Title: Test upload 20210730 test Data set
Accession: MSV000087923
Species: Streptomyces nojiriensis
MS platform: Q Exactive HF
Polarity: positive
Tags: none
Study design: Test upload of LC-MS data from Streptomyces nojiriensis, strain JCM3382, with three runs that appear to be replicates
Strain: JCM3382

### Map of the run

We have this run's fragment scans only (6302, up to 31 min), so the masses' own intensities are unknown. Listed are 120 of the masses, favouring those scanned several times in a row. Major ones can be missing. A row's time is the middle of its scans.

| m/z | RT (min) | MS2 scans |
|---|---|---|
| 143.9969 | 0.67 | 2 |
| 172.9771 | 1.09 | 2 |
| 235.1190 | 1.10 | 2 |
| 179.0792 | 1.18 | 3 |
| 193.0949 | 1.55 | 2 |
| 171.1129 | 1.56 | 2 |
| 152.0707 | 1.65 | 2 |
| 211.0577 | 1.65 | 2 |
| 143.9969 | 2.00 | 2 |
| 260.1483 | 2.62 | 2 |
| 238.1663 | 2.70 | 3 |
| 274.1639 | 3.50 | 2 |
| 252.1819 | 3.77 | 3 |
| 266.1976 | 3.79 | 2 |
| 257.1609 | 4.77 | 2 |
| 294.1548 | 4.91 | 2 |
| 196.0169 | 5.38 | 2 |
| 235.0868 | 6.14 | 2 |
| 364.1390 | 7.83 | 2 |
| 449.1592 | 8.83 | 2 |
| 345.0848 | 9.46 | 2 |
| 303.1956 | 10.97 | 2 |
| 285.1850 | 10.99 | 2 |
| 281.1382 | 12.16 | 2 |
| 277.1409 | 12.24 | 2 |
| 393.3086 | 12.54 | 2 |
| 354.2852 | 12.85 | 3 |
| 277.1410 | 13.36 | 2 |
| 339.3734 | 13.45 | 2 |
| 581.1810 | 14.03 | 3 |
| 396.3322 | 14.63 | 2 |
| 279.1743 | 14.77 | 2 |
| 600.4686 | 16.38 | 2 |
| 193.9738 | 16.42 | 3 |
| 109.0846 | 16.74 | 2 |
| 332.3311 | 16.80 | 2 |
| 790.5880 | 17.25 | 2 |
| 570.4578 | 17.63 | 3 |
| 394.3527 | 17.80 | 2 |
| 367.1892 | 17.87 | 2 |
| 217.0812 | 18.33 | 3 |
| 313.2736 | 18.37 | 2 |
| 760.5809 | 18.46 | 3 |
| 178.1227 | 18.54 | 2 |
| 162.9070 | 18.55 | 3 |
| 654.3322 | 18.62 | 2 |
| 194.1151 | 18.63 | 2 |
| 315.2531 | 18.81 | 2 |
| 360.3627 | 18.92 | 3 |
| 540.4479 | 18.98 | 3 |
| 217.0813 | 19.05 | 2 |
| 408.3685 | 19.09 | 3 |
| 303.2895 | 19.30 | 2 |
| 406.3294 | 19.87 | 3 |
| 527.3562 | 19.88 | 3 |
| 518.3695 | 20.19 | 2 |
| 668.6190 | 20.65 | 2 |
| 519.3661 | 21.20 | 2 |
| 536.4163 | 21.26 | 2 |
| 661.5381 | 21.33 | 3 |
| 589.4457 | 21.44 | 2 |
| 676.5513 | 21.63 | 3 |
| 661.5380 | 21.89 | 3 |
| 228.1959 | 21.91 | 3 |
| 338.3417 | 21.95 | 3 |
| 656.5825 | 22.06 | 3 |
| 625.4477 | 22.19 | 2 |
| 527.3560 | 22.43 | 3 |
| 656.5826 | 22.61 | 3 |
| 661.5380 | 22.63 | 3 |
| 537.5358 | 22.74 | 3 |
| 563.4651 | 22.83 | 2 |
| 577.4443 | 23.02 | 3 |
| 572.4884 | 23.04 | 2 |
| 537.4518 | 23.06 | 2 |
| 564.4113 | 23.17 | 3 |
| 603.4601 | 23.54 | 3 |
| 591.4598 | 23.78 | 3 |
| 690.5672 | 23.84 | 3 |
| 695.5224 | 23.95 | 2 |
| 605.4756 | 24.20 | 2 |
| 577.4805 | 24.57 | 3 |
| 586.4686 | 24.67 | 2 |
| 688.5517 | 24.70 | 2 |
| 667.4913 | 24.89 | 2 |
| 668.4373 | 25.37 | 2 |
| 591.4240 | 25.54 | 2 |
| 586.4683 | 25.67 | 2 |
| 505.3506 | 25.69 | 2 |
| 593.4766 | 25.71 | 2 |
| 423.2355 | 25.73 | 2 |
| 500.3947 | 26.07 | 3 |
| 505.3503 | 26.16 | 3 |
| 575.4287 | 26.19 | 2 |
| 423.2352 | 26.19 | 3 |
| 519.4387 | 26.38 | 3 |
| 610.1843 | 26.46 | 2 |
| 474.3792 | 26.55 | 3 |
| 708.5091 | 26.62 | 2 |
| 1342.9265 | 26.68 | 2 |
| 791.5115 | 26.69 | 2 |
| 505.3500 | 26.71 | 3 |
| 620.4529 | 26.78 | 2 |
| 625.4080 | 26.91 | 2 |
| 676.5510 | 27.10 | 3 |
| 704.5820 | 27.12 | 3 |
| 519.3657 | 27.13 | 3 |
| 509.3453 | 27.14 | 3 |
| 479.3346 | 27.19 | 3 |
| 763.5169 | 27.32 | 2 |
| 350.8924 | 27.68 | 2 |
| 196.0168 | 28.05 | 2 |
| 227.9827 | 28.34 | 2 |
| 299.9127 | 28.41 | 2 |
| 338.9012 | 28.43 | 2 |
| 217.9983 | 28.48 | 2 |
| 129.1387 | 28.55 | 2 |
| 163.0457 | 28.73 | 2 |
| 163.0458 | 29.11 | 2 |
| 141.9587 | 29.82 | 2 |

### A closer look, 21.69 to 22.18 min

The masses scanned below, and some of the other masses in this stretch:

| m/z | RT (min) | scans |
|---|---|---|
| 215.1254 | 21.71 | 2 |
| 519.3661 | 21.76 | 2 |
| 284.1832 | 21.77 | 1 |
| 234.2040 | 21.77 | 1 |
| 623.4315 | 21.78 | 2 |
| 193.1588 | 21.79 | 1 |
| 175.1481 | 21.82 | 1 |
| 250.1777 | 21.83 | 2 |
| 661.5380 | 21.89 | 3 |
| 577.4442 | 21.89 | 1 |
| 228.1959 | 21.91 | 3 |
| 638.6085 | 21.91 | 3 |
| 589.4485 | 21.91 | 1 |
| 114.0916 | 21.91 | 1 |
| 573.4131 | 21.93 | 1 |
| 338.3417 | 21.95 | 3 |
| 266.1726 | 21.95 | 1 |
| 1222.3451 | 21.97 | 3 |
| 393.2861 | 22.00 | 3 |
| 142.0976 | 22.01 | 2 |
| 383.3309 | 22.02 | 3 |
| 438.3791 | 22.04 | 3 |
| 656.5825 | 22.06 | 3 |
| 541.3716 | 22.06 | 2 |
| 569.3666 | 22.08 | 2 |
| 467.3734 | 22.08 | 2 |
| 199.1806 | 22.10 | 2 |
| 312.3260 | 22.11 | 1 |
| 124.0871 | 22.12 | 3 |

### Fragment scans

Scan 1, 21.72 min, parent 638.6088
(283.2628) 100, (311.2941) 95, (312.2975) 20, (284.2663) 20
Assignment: Best ion formula, uncertain: C40H80NO4+.

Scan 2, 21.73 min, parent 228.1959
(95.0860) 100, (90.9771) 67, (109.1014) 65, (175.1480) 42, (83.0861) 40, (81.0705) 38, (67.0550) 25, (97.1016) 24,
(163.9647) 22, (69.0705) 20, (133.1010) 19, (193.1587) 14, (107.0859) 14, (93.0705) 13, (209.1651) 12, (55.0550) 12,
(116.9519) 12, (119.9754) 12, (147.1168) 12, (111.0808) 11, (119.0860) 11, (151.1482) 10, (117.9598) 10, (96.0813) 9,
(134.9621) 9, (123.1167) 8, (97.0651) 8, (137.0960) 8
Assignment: Composition C13H26NO2+; not identified further. (p = 1.00).
Fragment ions: 55.0550 C4H7+; 67.0550 C5H7+; 69.0705 C5H9+; 81.0705 C6H9+; 83.0861 C6H11+; 93.0705 C7H9+; 95.0860 C7H11+; 96.0813 C6H10N+; 97.0651 C6H9O+; 97.1016 C7H13+; 107.0859 C8H11+; 109.1014 C8H13+; 111.0808 C7H11O+; 119.0860 C9H11+; 123.1167 C9H15+; 133.1010 C10H13+; 147.1168 C11H15+; 151.1482 C11H19+ (C2H7NO2 lost); 175.1480 C13H19+ (2 H2O + NH3 lost); 193.1587 C13H21O+ (H2O + NH3 lost)

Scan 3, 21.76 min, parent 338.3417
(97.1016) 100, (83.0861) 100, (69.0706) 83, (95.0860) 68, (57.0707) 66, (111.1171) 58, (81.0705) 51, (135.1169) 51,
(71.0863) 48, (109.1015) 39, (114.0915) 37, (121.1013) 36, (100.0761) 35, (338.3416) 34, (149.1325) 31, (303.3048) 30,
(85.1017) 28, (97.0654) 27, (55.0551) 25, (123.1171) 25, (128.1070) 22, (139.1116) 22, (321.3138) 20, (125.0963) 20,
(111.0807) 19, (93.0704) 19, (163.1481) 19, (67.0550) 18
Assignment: Ion C22H44NO+, likely [M+H]+ of C22H43NO; structure open. (p = 0.95). Likely class: Fatty Acyls.
Fragment ions: 55.0551 C4H7+; 57.0707 C4H9+; 67.0550 C5H7+; 69.0706 C5H9+; 71.0863 C5H11+; 81.0705 C6H9+; 83.0861 C6H11+; 85.1017 C6H13+; 93.0704 C7H9+; 95.0860 C7H11+; 97.0654 C6H9O+; 97.1016 C7H13+; 100.0761 C5H10NO+; 109.1015 C8H13+; 111.0807 C7H11O+; 111.1171 C8H15+; 114.0915 C6H12NO+; 121.1013 C9H13+; 123.1171 C9H15+; 125.0963 C8H13O+; 128.1070 C7H14NO+; 135.1169 C10H15+; 139.1116 C9H15O+; 149.1325 C11H17+; 163.1481 C12H19+; 303.3048 C22H39+ (H2O + NH3 lost); 338.3416 precursor

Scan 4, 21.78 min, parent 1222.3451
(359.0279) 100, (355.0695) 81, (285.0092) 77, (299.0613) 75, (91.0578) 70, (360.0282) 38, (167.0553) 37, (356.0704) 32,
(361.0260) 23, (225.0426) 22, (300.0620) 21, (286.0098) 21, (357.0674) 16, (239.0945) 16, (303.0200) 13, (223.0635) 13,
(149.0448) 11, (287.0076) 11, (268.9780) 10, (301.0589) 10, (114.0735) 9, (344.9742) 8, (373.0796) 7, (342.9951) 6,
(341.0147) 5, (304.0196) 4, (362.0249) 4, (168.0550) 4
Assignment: Reads as siloxane background ion. (p = 0.95)

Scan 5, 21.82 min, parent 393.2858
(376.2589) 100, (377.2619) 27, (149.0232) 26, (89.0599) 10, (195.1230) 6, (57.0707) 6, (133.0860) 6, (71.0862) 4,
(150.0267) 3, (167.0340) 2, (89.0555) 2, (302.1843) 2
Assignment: Best ion formula, uncertain: C21H37N4O3+.

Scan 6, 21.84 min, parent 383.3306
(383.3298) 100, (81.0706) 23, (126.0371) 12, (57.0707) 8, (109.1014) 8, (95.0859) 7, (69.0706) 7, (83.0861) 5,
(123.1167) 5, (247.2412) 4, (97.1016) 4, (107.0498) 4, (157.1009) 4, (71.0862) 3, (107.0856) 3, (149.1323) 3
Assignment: [M+H]+ of C27H42O; a weak lead is 3,5-cholestadien-7-one, CC(C)CCCC(C)C1CCC2C3C(=O)C=C4C=CCCC4(C)C3CCC12C or something close to it. (p = 0.51). Likely class: Steroids and steroid derivatives.
Possible structures for C27H42O [M+H]+ (probability): 3,5-cholestadien-7-one, CC(C)CCCC(C)C1CCC2C3C(=O)C=C4C=CCCC4(C)C3CCC12C, p=0.23; CC(C)CCCC(C)C1CCC2C3=CC=C4CC(=O)CCC4(C)C3CCC21C, p=0.20; CC(C)CCCC(C)C1CCC2C3=CC(=O)C4CC=CCC4(C)C3CCC21C, p=0.06; none of these, p=0.51
Fragment ions: 57.0707 C4H9+; 69.0706 C5H9+; 71.0862 C5H11+; 81.0706 C6H9+; 83.0861 C6H11+; 95.0859 C7H11+; 97.1016 C7H13+; 107.0498 C7H7O+; 107.0856 C8H11+; 109.1014 C8H13+; 123.1167 C9H15+; 149.1323 C11H17+; 157.1009 C12H13+; 383.3298 precursor

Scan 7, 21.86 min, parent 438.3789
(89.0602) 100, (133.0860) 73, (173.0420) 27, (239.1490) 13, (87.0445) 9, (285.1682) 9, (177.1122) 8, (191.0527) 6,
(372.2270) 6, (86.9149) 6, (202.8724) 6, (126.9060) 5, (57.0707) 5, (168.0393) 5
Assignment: Ion C23H52NO6+, likely [M+NH4]+ of C23H48O6; structure open. (p = 0.89). Likely class: Organooxygen compounds.
Possible structures for C23H48O6 [M+NH4]+ (probability): 2-[2-[2-[2-(2-tridecoxyethoxy)ethoxy]ethoxy]ethoxy]ethanol, CCCCCCCCCCCCCOCCOCCOCCOCCOCCO, p=0.19; CCCCCCCCCCCC(C)OCCOCCOCCOCCOCCO (in silico), p=0.13; none of these, p=0.68
Fragment ions: 57.0707 C4H9+; 87.0445 C4H7O2+; 239.1490 C10H23O6+

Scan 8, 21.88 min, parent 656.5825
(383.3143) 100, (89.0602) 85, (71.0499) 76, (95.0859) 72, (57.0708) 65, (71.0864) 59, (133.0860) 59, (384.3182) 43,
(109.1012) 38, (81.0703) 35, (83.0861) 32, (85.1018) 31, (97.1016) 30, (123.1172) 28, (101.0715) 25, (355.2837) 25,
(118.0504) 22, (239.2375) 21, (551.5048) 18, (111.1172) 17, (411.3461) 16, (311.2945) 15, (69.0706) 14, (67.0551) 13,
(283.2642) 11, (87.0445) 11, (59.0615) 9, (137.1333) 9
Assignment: Composition C39H78NO6+; not identified further. (p = 1.00). Likely class: Glycerolipids.
Fragment ions: 57.0708 C4H9+; 67.0551 C5H7+; 69.0706 C5H9+; 71.0499 C4H7O+; 71.0864 C5H11+; 81.0703 C6H9+; 83.0861 C6H11+; 85.1018 C6H13+; 87.0445 C4H7O2+; 95.0859 C7H11+; 97.1016 C7H13+; 109.1012 C8H13+; 111.1172 C8H15+; 123.1172 C9H15+; 137.1333 C10H17+; 239.2375 C16H31O+; 283.2642 C18H35O2+; 311.2945 C20H39O2+; 551.5048 C35H67O4+

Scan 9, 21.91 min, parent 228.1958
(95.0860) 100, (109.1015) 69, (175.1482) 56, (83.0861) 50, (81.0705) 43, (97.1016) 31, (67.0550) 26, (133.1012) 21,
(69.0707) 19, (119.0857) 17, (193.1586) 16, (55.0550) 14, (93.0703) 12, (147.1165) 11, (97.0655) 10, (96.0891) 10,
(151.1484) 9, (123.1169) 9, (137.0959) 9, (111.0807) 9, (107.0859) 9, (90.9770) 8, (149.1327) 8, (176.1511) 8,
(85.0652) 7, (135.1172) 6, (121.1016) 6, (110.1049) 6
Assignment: Composition C13H26NO2+; not identified further. (p = 1.00). Likely class: Fatty Acyls.
Fragment ions: 55.0550 C4H7+; 67.0550 C5H7+; 69.0707 C5H9+; 81.0705 C6H9+; 83.0861 C6H11+; 85.0652 C5H9O+; 93.0703 C7H9+; 95.0860 C7H11+; 97.0655 C6H9O+; 97.1016 C7H13+; 107.0859 C8H11+; 109.1015 C8H13+; 111.0807 C7H11O+; 119.0857 C9H11+; 121.1016 C9H13+; 123.1169 C9H15+; 133.1012 C10H13+; 135.1172 C10H15+; 147.1165 C11H15+; 149.1327 C11H17+; 151.1484 C11H19+ (C2H7NO2 lost); 175.1482 C13H19+ (2 H2O + NH3 lost); 193.1586 C13H21O+ (H2O + NH3 lost)

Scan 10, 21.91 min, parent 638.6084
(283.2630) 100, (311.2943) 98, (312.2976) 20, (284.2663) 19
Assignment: Best ion formula, uncertain: C40H80NO4+. (p = 0.85).
Fragment ions: 283.2630 C18H35O2+; 311.2943 C20H39O2+

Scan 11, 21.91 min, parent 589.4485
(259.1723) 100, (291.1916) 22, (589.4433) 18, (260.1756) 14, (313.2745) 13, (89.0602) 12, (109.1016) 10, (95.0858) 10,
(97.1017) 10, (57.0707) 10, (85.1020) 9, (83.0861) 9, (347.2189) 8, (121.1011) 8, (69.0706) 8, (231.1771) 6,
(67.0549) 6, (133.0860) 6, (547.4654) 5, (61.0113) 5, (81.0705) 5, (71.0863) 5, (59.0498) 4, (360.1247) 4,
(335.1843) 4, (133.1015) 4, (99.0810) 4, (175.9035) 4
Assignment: By mass alone: 133.0860 C6H13O3+, 121.1011 C9H13+, 109.1016 C8H13+, 97.1017 C7H13+, 95.0858 C7H11+, 89.0602 C4H9O2+, 83.0861 C6H11+. No formula scored well. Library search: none.

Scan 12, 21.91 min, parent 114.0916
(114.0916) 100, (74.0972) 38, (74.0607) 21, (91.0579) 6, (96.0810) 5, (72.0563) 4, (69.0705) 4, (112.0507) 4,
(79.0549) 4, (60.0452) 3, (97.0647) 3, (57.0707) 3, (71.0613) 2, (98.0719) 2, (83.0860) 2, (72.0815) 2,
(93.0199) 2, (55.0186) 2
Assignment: Best ion formula, uncertain: C6H12NO+. (p = 0.84).
Fragment ions: 55.0186 C3H3O+ (C3H9N lost); 57.0707 C4H9+ (C2H3NO lost); 60.0452 C2H6NO+ (C4H6 lost); 69.0705 C5H9+ (CH3NO lost); 72.0815 C4H10N+ (C2H2O lost); 74.0607 C3H8NO+ (C3H4 lost); 79.0549 C6H7+ (H2O + NH3 lost); 96.0810 C6H10N+ (H2O lost); 97.0647 C6H9O+ (NH3 lost); 114.0916 precursor

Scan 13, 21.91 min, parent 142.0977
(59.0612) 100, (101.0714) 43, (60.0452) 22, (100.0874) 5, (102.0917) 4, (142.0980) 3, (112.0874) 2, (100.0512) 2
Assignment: Composition C6H12N3O+; not identified further. (p = 0.98). Likely class: Carboxylic acids and derivatives.
Fragment ions: 59.0612 C2H7N2+ (C4H5NO lost); 60.0452 C2H6NO+ (C4H6N2 lost); 100.0874 C4H10N3+ (C2H2O lost); 101.0714 C4H9N2O+ (C2H3N lost); 102.0917 C5H12NO+ (CN2 lost); 142.0980 precursor

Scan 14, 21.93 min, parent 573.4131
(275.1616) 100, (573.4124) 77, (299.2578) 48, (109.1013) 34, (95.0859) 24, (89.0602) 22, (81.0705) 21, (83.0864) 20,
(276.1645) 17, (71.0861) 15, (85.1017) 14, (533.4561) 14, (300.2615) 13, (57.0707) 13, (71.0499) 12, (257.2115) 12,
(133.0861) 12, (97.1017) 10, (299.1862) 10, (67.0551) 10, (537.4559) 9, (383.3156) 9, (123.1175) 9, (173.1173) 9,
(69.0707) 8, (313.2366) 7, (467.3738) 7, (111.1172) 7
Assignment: By mass alone: 173.1173 C9H17O3+, 133.0861 C6H13O3+, 123.1175 C9H15+, 111.1172 C8H15+, 109.1013 C8H13+, 97.1017 C7H13+, 95.0859 C7H11+, 89.0602 C4H9O2+, 85.1017 C6H13+, 81.0705 C6H9+, 71.0861 C5H11+. No formula scored well. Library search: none.

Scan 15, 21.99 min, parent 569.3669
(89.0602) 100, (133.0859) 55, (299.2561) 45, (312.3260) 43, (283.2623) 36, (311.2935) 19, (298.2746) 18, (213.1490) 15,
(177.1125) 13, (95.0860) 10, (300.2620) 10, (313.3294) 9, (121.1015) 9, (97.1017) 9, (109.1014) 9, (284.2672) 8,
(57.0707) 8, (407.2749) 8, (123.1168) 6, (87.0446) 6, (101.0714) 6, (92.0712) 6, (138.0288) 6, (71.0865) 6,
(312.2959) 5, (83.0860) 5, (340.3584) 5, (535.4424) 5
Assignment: By mass alone: 133.0859 C6H13O3+, 123.1168 C9H15+, 121.1015 C9H13+, 109.1014 C8H13+, 101.0714 C4H9N2O+, 97.1017 C7H13+, 95.0860 C7H11+, 92.0712 C3H10NO2+, 89.0602 C4H9O2+, 87.0446 C4H7O2+, 83.0860 C6H11+. No formula scored well. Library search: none.

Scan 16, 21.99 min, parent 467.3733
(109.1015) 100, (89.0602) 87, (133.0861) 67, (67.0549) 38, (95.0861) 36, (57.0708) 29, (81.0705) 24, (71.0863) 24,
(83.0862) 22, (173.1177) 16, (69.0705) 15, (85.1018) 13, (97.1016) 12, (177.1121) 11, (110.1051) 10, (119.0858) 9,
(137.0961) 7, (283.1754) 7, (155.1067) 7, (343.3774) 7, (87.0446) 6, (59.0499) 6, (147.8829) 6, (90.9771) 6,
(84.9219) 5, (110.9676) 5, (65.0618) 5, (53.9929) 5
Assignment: Best ion formula, uncertain: C28H51O5+. (p = 0.75).
Fragment ions: 57.0708 C4H9+; 59.0499 C3H7O+; 67.0549 C5H7+; 69.0705 C5H9+; 71.0863 C5H11+; 81.0705 C6H9+; 83.0862 C6H11+; 85.1018 C6H13+; 87.0446 C4H7O2+; 95.0861 C7H11+; 97.1016 C7H13+; 109.1015 C8H13+; 119.0858 C9H11+; 137.0961 C9H13O+; 155.1067 C9H15O2+; 173.1177 C9H17O3+

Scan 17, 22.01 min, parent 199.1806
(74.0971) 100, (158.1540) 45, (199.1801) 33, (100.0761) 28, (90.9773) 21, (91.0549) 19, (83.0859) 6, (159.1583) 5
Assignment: Composition C11H23N2O+; not identified further. (p = 0.99). Likely class: Organic carbonic acids and derivatives.
Fragment ions: 74.0971 C4H12N+; 83.0859 C6H11+; 91.0549 C7H7+; 100.0761 C5H10NO+ (C6H13N lost); 158.1540 C9H20NO+ (C2H3N lost); 199.1801 precursor

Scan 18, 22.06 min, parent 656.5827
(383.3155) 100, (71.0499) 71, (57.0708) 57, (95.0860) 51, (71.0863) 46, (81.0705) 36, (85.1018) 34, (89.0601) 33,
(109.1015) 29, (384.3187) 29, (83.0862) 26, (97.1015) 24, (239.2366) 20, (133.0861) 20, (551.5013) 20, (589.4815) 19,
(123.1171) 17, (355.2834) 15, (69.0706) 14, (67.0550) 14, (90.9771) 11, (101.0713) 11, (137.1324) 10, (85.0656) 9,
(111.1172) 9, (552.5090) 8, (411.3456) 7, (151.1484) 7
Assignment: Ion C39H78NO6+, likely [M+NH4]+ of C39H74O6; structure open. (p = 0.96). Likely class: Glycerolipids.
Fragment ions: 57.0708 C4H9+; 67.0550 C5H7+; 69.0706 C5H9+; 71.0499 C4H7O+; 71.0863 C5H11+; 81.0705 C6H9+; 83.0862 C6H11+; 85.0656 C5H9O+; 85.1018 C6H13+; 95.0860 C7H11+; 97.1015 C7H13+; 109.1015 C8H13+; 111.1172 C8H15+; 123.1171 C9H15+; 137.1324 C10H17+; 151.1484 C11H19+; 239.2366 C16H31O+; 383.3155 C23H43O4+

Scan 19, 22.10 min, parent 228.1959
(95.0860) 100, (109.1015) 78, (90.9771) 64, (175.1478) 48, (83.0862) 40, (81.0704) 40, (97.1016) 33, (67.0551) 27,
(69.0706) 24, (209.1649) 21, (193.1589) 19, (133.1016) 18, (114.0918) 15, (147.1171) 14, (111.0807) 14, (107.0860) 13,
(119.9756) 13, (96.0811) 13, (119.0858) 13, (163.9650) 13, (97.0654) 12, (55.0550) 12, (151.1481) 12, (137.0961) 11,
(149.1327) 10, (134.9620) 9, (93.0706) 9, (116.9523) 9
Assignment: Composition C13H26NO2+; not identified further. (p = 1.00).
Fragment ions: 55.0550 C4H7+; 67.0551 C5H7+; 69.0706 C5H9+; 81.0704 C6H9+; 83.0862 C6H11+; 93.0706 C7H9+; 95.0860 C7H11+; 96.0811 C6H10N+; 97.0654 C6H9O+; 97.1016 C7H13+; 107.0860 C8H11+; 109.1015 C8H13+; 111.0807 C7H11O+; 114.0918 C6H12NO+; 119.0858 C9H11+; 133.1016 C10H13+; 147.1171 C11H15+; 149.1327 C11H17+; 151.1481 C11H19+ (C2H7NO2 lost); 175.1478 C13H19+ (2 H2O + NH3 lost); 193.1589 C13H21O+ (H2O + NH3 lost)

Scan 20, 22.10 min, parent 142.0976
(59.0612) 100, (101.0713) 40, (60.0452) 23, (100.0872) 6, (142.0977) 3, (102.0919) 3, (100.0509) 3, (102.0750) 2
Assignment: Composition C6H12N3O+; not identified further. (p = 0.98). Likely class: Carboxylic acids and derivatives.
Fragment ions: 59.0612 C2H7N2+ (C4H5NO lost); 60.0452 C2H6NO+ (C4H6N2 lost); 100.0872 C4H10N3+ (C2H2O lost); 101.0713 C4H9N2O+ (C2H3N lost); 142.0977 precursor

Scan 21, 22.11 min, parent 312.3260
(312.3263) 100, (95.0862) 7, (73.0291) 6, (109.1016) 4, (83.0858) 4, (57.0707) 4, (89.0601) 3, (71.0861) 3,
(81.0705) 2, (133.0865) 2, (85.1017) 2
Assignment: Composition C20H42NO+; not identified further. (p = 0.94).
Fragment ions: 57.0707 C4H9+; 71.0861 C5H11+; 81.0705 C6H9+; 83.0858 C6H11+; 85.1017 C6H13+; 95.0862 C7H11+; 109.1016 C8H13+; 312.3263 precursor

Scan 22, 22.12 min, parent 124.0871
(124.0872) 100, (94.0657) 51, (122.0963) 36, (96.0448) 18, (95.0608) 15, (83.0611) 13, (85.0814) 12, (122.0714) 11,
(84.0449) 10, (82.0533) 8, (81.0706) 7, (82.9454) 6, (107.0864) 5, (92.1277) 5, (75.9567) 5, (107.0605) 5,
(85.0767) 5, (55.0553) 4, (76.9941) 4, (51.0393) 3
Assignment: Composition C6H10N3+; not identified further.

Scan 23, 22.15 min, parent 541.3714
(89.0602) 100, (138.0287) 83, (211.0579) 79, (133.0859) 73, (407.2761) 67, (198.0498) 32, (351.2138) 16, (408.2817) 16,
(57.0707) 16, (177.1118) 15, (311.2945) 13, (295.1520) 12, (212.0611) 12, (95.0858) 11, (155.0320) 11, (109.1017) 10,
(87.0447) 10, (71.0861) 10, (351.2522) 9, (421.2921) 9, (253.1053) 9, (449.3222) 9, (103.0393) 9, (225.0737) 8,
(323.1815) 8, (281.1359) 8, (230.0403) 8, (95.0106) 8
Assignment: By mass alone: 133.0859 C6H13O3+, 109.1017 C8H13+, 103.0393 C4H7O3+, 95.0858 C7H11+, 89.0602 C4H9O2+, 87.0447 C4H7O2+, 71.0861 C5H11+. No formula scored well. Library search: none.

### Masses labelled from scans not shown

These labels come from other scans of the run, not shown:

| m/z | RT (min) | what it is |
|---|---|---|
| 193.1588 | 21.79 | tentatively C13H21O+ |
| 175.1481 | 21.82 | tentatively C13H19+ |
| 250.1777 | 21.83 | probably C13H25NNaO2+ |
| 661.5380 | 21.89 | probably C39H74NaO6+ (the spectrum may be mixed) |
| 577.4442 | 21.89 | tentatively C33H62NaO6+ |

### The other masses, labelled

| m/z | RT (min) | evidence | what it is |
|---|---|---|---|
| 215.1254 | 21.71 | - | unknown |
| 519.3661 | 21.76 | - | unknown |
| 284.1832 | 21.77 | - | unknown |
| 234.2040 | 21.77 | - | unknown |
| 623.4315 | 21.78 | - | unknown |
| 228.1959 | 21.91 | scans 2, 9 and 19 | C13H26NO2+ |
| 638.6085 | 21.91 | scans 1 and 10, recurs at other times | tentatively C40H80NO4+ (perhaps background, or a peak's tail) |
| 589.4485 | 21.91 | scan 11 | unknown |
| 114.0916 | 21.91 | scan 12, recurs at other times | tentatively C6H12NO+ (perhaps background, or a peak's tail) |
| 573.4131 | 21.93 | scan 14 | unknown |
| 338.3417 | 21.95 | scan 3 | probably C22H43NO [M+H]+ |
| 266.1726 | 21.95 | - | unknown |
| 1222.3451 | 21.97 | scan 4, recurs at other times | probably a siloxane background ion (perhaps background, or a peak's tail) |
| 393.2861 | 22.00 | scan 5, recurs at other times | tentatively C21H37N4O3+ (perhaps background, or a peak's tail) |
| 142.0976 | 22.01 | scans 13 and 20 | C6H12N3O+ |
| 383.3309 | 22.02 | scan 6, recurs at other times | tentatively 3,5-cholestadien-7-one or an isomer, C27H42O [M+H]+ (perhaps background, or a peak's tail) |
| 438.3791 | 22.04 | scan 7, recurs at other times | probably C23H48O6 [M+NH4]+ (perhaps background, or a peak's tail) |
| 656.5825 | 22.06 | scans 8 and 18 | probably C39H74O6 [M+NH4]+ |
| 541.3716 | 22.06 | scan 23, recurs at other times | unknown (perhaps background, or a peak's tail) |
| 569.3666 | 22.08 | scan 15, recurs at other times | unknown (perhaps background, or a peak's tail) |
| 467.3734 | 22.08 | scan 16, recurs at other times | tentatively C28H51O5+ (perhaps background, or a peak's tail) |
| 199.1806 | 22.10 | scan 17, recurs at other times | C11H23N2O+ (perhaps background, or a peak's tail) |
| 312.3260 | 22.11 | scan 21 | C20H42NO+ |
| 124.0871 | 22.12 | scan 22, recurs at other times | probably C6H10N3+ (perhaps background, or a peak's tail) |